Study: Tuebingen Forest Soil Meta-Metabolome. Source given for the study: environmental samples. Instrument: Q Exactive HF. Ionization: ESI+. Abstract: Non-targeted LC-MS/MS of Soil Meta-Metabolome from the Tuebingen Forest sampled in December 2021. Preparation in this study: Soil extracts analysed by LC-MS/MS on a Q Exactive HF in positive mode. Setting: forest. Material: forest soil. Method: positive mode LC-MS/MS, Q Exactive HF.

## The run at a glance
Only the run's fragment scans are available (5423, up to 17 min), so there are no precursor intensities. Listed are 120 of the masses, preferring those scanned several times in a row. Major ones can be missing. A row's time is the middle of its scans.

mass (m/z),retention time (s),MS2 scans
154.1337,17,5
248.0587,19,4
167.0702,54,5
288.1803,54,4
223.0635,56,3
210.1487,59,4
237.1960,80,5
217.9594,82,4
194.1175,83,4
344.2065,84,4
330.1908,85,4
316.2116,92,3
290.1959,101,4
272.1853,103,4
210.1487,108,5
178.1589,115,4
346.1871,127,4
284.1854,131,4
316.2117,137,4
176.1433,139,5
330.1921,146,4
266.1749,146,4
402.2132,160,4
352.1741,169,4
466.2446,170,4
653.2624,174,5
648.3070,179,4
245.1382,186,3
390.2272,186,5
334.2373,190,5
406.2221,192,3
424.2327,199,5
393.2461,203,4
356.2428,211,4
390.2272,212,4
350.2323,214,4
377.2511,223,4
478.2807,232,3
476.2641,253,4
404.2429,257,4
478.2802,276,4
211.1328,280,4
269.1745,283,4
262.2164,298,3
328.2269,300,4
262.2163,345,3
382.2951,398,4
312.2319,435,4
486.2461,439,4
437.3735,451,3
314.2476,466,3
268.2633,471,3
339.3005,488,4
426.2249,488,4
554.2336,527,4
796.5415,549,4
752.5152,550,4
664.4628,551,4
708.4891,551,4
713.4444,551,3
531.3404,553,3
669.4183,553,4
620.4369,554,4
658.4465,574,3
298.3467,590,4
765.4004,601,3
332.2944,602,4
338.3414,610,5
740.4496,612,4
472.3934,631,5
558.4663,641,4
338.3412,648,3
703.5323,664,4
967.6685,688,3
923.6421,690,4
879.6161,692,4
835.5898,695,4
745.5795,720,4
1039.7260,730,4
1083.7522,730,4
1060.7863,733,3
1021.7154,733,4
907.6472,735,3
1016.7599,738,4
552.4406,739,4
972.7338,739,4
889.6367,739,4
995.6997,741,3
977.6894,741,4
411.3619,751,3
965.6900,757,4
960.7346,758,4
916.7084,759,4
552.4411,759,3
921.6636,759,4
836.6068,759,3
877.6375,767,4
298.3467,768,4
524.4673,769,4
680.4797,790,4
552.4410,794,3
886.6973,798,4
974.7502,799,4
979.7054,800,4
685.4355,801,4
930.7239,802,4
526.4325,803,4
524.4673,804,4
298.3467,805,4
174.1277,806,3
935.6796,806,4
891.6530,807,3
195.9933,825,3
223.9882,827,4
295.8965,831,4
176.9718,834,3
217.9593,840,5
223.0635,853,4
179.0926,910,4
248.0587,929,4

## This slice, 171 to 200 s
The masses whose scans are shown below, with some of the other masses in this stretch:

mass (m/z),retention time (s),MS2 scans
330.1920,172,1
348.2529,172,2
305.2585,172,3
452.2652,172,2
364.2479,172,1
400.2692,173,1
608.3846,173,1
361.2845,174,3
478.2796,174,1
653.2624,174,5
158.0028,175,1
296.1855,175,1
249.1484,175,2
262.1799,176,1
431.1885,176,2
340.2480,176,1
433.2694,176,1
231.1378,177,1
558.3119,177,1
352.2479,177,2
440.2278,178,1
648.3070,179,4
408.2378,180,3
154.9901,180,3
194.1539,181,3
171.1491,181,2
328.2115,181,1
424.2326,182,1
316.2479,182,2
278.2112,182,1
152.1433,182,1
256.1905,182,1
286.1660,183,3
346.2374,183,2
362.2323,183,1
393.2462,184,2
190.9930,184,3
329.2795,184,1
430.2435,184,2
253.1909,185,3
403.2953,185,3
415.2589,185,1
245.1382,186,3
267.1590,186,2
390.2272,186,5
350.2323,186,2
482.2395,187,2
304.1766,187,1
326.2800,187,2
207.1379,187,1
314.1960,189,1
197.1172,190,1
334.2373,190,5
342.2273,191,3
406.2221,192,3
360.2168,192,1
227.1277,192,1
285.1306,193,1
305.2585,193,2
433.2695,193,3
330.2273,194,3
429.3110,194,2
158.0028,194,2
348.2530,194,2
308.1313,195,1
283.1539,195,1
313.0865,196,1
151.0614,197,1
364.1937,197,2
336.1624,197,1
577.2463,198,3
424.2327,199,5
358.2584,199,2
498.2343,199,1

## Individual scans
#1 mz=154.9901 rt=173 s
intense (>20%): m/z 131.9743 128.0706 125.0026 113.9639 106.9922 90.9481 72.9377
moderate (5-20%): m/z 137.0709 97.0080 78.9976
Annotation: Probably not a sample metabolite as such: iron adduct ion, FeC4H7N2O+. (p = 0.90)

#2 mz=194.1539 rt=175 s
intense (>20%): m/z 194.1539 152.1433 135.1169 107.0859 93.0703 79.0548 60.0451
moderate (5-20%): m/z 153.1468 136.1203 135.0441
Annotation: Composition C12H20NO+; not identified further. (p = 0.99).
Annotated peaks:
  60.0451 C2H6NO+ (C10H14 lost)
  79.0548 C6H7+ (C6H13NO lost)
  93.0703 C7H9+ (C5H11NO lost)
  107.0859 C8H11+ (C4H9NO lost)
  152.1433 C10H18N+ (C2H2O lost)
  194.1539 C12H20NO+ (precursor)

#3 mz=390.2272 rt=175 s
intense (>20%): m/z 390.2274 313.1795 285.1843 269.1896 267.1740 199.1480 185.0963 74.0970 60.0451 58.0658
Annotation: Composition C22H32NO5+; not identified further. (p = 0.94).
Annotated peaks:
  58.0658 C3H8N+
  60.0451 C2H6NO+
  74.0970 C4H12N+
  185.0963 C13H13O+
  199.1480 C15H19+ (C7H13NO5 lost)
  267.1740 C19H23O+ (C3H9NO4 lost)
  269.1896 C19H25O+ (C3H7NO4 lost)
  285.1843 C19H25O2+ (C3H7NO3 lost)
  313.1795 C20H25O3+ (C2H7NO2 lost)
  390.2274 C22H32NO5+ (precursor)

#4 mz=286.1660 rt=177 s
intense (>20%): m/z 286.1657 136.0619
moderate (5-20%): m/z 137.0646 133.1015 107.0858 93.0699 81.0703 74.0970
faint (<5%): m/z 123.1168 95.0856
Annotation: Small ions: 107.0858 C8H11+, 93.0699 C7H9+, 81.0703 C6H9+. No formula scored well. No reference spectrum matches.

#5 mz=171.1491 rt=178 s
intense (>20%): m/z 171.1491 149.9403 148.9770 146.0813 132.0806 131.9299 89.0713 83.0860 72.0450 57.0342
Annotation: Ion C9H19N2O+, likely [M+H]+ of C9H18N2O; structure open. (p = 0.81).
Annotated peaks:
  57.0342 C3H5O+ (C6H14N2 lost)
  72.0450 C3H6NO+ (C6H13N lost)
  83.0860 C6H11+ (C3H8N2O lost)
  89.0713 C3H9N2O+ (C6H10 lost)
  171.1491 C9H19N2O+ (precursor)

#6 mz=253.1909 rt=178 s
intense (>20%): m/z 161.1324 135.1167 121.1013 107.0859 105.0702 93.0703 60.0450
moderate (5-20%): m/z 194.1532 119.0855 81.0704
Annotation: Composition C14H25N2O2+; not identified further. This ion alone may not settle the call. (p = 0.95).
Annotated peaks:
  60.0450 C2H6NO+ (C12H19NO lost)
  81.0704 C6H9+ (C8H16N2O2 lost)
  93.0703 C7H9+ (C7H16N2O2 lost)
  105.0702 C8H9+ (C6H16N2O2 lost)
  107.0859 C8H11+ (C6H14N2O2 lost)
  119.0855 C9H11+ (C5H14N2O2 lost)
  161.1324 C12H17+ (C2H8N2O2 lost)
  194.1532 C12H20NO+ (C2H5NO lost)

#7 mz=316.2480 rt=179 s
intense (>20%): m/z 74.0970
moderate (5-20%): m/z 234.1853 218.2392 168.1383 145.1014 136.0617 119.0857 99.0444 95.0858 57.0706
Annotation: Ion formula probably C17H34NO4+. (p = 0.64).
Annotated peaks:
  57.0706 C4H9+
  95.0858 C7H11+
  99.0444 C5H7O2+
  119.0857 C9H11+
  168.1383 C10H18NO+ (C7H16O3 lost)
  234.1853 C15H24NO+

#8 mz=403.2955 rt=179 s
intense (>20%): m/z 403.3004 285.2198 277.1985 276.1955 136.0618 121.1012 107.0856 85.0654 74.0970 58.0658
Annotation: Small ions: 107.0856 C8H11+, 74.0970 C4H12N+. No formula scored well. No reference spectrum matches.

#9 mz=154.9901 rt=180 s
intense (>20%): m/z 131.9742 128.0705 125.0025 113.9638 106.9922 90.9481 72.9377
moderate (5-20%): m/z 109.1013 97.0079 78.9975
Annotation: Probably not a sample metabolite as such: iron adduct ion, FeC4H7N2O+. (p = 0.90)

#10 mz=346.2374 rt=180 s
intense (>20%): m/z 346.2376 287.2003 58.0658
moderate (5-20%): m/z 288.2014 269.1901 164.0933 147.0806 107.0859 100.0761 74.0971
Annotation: Composition C21H32NO3+; not identified further. (p = 0.99).
Annotated peaks:
  58.0658 C3H8N+
  74.0971 C4H12N+
  100.0761 C5H10NO+
  107.0859 C8H11+
  147.0806 C10H11O+ (C11H21NO2 lost)
  269.1901 C19H25O+ (C2H7NO2 lost)
  287.2003 C19H27O2+ (C2H5NO lost)
  346.2376 C21H32NO3+ (precursor)

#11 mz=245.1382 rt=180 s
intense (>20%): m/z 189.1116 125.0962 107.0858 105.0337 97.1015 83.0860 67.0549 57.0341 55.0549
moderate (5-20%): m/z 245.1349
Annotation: Composition C12H21O5+; not identified further. (p = 1.00).
Annotated peaks:
  55.0549 C4H7+ (C8H14O5 lost)
  57.0341 C3H5O+ (C9H16O4 lost)
  67.0549 C5H7+ (C7H14O5 lost)
  83.0860 C6H11+ (C6H10O5 lost)
  97.1015 C7H13+ (C5H8O5 lost)
  105.0337 C7H5O+
  107.0858 C8H11+ (C4H10O5 lost)
  125.0962 C8H13O+ (C4H8O4 lost)
  189.1116 C9H17O4+ (C3H4O lost)

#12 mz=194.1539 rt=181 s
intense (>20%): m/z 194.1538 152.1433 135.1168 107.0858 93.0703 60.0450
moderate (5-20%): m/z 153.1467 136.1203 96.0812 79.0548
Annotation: Composition C12H20NO+; not identified further. (p = 0.99).
Annotated peaks:
  60.0450 C2H6NO+ (C10H14 lost)
  79.0548 C6H7+ (C6H13NO lost)
  93.0703 C7H9+ (C5H11NO lost)
  96.0812 C6H10N+ (C6H10O lost)
  107.0858 C8H11+ (C4H9NO lost)
  152.1433 C10H18N+ (C2H2O lost)
  194.1538 C12H20NO+ (precursor)

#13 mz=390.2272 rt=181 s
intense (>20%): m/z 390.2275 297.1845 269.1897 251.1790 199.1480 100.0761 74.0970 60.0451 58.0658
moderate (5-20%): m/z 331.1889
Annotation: Composition C22H32NO5+; not identified further. (p = 0.94).
Annotated peaks:
  58.0658 C3H8N+
  60.0451 C2H6NO+
  74.0970 C4H12N+
  100.0761 C5H10NO+
  199.1480 C15H19+ (C7H13NO5 lost)
  251.1790 C19H23+ (C3H9NO5 lost)
  269.1897 C19H25O+ (C3H7NO4 lost)
  297.1845 C20H25O2+ (C2H7NO3 lost)
  390.2275 C22H32NO5+ (precursor)

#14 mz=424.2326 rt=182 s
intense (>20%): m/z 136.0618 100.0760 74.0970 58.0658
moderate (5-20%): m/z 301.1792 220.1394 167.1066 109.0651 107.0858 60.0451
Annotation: Small ions: 109.0651 C7H9O+, 107.0858 C8H11+, 100.0760 C5H10NO+. No formula scored well. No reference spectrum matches.

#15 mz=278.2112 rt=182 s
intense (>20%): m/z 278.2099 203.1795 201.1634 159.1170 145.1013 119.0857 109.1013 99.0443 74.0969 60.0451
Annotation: Composition C17H28NO2+; not identified further. (p = 0.95).
Annotated peaks:
  60.0451 C2H6NO+
  74.0969 C4H12N+
  99.0443 C5H7O2+ (C12H21N lost)
  109.1013 C8H13+ (C9H15NO2 lost)
  119.0857 C9H11+ (C8H17NO2 lost)
  201.1634 C15H21+ (C2H7NO2 lost)
  203.1795 C15H23+ (C2H5NO2 lost)
  278.2099 C17H28NO2+ (precursor)

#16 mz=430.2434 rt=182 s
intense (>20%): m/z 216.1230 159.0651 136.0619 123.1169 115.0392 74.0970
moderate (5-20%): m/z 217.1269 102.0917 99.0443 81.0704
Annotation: [M+H]+ of C21H35NO8; a weak lead is COC(=O)CCC(=O)OCCN1C(C)(C)CC(OC(=O)CCC(=O)OC)CC1(C)C or something close to it. (p = 0.51).
Annotated peaks:
  74.0970 C4H12N+
  81.0704 C6H9+
  99.0443 C5H7O2+
  102.0917 C5H12NO+
  115.0392 C5H7O3+
  159.0651 C7H11O4+
  216.1230 C10H18NO4+

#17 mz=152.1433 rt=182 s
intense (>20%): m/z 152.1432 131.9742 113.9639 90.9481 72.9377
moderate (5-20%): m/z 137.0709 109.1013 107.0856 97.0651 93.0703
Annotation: Ion formula probably C10H18N+. Much of the strong signal is not assigned to this ion.

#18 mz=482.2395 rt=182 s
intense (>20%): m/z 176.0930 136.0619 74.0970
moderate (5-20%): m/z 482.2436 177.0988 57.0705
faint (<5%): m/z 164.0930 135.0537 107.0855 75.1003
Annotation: Small ions: 74.0970 C4H12N+. No formula scored well. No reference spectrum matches.

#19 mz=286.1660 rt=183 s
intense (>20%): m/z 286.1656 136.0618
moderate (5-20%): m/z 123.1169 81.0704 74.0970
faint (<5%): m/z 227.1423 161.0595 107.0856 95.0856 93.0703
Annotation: Small ions: 81.0704 C6H9+, 74.0970 C4H12N+. No formula scored well. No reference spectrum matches.

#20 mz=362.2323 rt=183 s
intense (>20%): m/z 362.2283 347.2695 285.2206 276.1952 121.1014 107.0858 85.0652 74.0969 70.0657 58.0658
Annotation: Ion formula probably C21H32NO4+. (p = 0.88).
Annotated peaks:
  58.0658 C3H8N+
  70.0657 C4H8N+
  74.0969 C4H12N+
  85.0652 C5H9O+
  107.0858 C8H11+
  276.1952 C17H26NO2+ (C4H6O2 lost)

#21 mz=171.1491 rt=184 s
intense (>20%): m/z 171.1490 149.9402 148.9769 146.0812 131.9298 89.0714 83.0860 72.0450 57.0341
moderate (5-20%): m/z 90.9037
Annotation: Ion C9H19N2O+, likely [M+H]+ of C9H18N2O; structure open. (p = 0.81).
Annotated peaks:
  57.0341 C3H5O+ (C6H14N2 lost)
  72.0450 C3H6NO+ (C6H13N lost)
  83.0860 C6H11+ (C3H8N2O lost)
  89.0714 C3H9N2O+ (C6H10 lost)
  171.1490 C9H19N2O+ (precursor)

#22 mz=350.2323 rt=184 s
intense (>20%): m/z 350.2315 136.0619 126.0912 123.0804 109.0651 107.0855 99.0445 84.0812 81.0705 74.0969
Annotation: Composition C20H32NO4+; not identified further. (p = 1.00).
Annotated peaks:
  81.0705 C6H9+
  99.0445 C5H7O2+
  107.0855 C8H11+
  109.0651 C7H9O+
  123.0804 C8H11O+
  350.2315 C20H32NO4+ (precursor)

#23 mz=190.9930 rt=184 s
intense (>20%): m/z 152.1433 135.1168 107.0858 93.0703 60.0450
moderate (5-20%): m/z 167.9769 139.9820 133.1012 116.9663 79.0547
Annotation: Likely inorganic or metal-containing ion. A better scan would help confirm this. (p = 0.78)

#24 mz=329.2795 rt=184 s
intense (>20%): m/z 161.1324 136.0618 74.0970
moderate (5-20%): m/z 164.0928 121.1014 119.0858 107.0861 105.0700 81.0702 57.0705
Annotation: Small ions: 119.0858 C9H11+, 107.0861 C8H11+, 105.0700 C8H9+, 81.0702 C6H9+. No formula scored well. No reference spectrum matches.

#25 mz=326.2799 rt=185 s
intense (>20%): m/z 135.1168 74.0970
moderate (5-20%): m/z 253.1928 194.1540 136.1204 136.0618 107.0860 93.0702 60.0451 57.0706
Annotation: Small ions: 107.0860 C8H11+, 93.0702 C7H9+. No formula scored well. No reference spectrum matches.

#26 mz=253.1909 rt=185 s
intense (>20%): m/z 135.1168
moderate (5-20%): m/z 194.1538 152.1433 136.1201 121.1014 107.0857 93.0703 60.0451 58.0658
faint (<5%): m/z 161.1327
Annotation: Ion formula probably C14H25N2O2+. (p = 0.53).
Annotated peaks:
  58.0658 C3H8N+ (C11H17NO2 lost)
  60.0451 C2H6NO+ (C12H19NO lost)
  93.0703 C7H9+ (C7H16N2O2 lost)
  107.0857 C8H11+ (C6H14N2O2 lost)
  152.1433 C10H18N+ (C4H7NO2 lost)
  161.1327 C12H17+ (C2H8N2O2 lost)
  194.1538 C12H20NO+ (C2H5NO lost)

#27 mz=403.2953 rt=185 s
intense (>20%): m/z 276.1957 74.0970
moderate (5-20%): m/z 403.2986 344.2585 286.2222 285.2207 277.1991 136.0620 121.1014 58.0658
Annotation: Ion formula probably C24H39N2O3+. This ion alone may not settle the call. (p = 0.90).
Annotated peaks:
  58.0658 C3H8N+
  74.0970 C4H12N+
  276.1957 C17H26NO2+ (C7H13NO lost)
  285.2207 C20H29O+ (C4H10N2O2 lost)
  344.2585 C22H34NO2+ (C2H5NO lost)
  403.2986 C24H39N2O3+ (precursor)

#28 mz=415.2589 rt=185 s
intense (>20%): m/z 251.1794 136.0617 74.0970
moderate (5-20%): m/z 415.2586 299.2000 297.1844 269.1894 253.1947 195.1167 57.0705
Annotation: Ion formula probably C24H35N2O4+. (p = 0.56).
Annotated peaks:
  57.0705 C4H9+
  74.0970 C4H12N+
  195.1167 C15H15+
  251.1794 C19H23+ (C5H12N2O4 lost)
  253.1947 C19H25+ (C5H10N2O4 lost)
  269.1894 C19H25O+ (C5H10N2O3 lost)
  297.1844 C20H25O2+ (C4H10N2O2 lost)
  299.2000 C20H27O2+ (C4H8N2O2 lost)
  415.2586 C24H35N2O4+ (precursor)

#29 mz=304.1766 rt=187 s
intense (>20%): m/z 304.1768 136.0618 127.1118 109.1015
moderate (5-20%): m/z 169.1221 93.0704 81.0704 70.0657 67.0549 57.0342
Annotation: Small ions: 169.1221 C10H17O2+, 127.1118 C8H15O+, 109.1015 C8H13+, 93.0704 C7H9+, 81.0704 C6H9+. No formula scored well. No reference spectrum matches.

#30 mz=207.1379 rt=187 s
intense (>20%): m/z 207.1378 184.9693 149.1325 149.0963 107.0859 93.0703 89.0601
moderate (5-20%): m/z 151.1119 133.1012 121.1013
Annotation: Ion C13H19O2+, likely [M+H]+ of C13H18O2; structure open. (p = 0.88).
Annotated peaks:
  93.0703 C7H9+ (C6H10O2 lost)
  107.0859 C8H11+ (C5H8O2 lost)
  149.0963 C10H13O+ (C3H6O lost)
  149.1325 C11H17+ (C2H2O2 lost)
  151.1119 C10H15O+ (C3H4O lost)
  207.1378 C13H19O2+ (precursor)

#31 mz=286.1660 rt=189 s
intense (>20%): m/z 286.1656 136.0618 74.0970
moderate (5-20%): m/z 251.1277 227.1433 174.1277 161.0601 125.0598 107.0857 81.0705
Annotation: Small ions: 125.0598 C7H9O2+, 107.0857 C8H11+, 74.0970 C4H12N+. No formula scored well. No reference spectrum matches.

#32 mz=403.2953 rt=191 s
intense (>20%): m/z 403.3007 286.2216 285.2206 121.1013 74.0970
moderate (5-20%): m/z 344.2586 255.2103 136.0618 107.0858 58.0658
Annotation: Small ions: 107.0858 C8H11+. No formula scored well. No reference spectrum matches.

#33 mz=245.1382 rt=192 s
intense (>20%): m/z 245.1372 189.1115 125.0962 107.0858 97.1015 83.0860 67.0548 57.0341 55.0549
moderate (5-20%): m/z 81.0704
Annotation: Composition C12H21O5+; not identified further. (p = 1.00).
Annotated peaks:
  55.0549 C4H7+ (C8H14O5 lost)
  57.0341 C3H5O+ (C9H16O4 lost)
  67.0548 C5H7+ (C7H14O5 lost)
  81.0704 C6H9+ (C6H12O5 lost)
  83.0860 C6H11+ (C6H10O5 lost)
  97.1015 C7H13+ (C5H8O5 lost)
  107.0858 C8H11+ (C4H10O5 lost)
  125.0962 C8H13O+ (C4H8O4 lost)
  189.1115 C9H17O4+ (C3H4O lost)
  245.1372 C12H21O5+ (precursor)

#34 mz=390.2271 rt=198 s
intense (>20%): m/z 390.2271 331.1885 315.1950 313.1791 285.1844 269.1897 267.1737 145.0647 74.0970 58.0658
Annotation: Ion formula probably C22H32NO5+. (p = 0.67).
Annotated peaks:
  58.0658 C3H8N+
  74.0970 C4H12N+
  145.0647 C10H9O+
  267.1737 C19H23O+ (C3H9NO4 lost)
  269.1897 C19H25O+ (C3H7NO4 lost)
  285.1844 C19H25O2+ (C3H7NO3 lost)
  315.1950 C20H27O3+ (C2H5NO2 lost)
  390.2271 C22H32NO5+ (precursor)

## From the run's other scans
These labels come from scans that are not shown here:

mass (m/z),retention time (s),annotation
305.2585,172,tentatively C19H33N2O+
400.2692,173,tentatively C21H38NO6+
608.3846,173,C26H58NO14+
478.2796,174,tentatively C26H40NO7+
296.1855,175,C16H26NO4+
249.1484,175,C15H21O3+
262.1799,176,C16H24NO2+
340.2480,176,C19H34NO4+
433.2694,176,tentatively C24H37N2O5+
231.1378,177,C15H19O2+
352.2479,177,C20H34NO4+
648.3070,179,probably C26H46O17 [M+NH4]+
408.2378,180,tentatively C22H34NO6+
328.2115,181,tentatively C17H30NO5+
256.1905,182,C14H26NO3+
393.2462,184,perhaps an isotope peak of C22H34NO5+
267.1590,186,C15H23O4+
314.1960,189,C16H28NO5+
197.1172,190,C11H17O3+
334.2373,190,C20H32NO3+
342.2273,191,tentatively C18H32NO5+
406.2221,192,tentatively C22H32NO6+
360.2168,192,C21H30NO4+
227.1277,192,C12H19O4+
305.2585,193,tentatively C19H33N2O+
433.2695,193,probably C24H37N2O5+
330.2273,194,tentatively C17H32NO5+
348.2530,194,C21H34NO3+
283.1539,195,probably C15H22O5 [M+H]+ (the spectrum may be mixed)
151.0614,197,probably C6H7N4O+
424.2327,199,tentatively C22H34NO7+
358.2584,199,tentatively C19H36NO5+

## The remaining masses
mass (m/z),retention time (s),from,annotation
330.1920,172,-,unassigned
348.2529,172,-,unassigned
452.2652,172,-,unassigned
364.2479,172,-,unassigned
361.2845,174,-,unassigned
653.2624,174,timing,probably [M+Na]+ of the molecule that gives 648.3070 (C26H46O17)
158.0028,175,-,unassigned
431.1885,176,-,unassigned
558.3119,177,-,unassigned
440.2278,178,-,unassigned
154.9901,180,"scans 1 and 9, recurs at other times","probably an iron adduct ion (perhaps background, or a peak's tail)"
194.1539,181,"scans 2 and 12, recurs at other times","C12H20NO+ (perhaps background, or a peak's tail)"
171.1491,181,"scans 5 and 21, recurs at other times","probably C9H18N2O [M+H]+ (perhaps background, or a peak's tail)"
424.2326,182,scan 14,unassigned
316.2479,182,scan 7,tentatively C17H34NO4+
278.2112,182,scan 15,C17H28NO2+
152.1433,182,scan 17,tentatively C10H18N+ (the spectrum may be mixed)
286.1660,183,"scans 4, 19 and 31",unassigned
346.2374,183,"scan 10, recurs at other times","C21H32NO3+ (perhaps background, or a peak's tail)"
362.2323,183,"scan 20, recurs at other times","tentatively C21H32NO4+ (perhaps background, or a peak's tail)"
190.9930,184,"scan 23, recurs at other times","probably an inorganic or metal-containing ion (perhaps background, or a peak's tail)"
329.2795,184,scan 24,unassigned
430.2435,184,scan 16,"tentatively COC(=O)CCC(=O)OCCN1C(C)(C)CC(OC(=O)CCC(=O)OC)CC1(C)C or an isomer, C21H35NO8 [M+H]+, usually a lab contaminant"
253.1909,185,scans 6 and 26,probably C14H25N2O2+
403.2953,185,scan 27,tentatively C24H39N2O3+
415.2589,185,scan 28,tentatively C24H35N2O4+
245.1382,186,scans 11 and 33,C12H21O5+
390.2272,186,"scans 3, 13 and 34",C22H32NO5+
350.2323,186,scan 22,C20H32NO4+
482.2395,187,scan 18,unassigned
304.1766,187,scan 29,unassigned
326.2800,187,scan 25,unassigned
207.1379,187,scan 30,probably C13H18O2 [M+H]+
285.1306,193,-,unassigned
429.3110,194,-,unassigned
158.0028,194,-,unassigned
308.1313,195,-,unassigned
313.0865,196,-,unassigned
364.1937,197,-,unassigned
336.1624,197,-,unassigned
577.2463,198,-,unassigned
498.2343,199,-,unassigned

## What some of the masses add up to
- At 179 s, 2 masses probably come from one molecule, C26H46O17: 648.3070 [M+NH4]+ and 653.2624 [M+Na]+.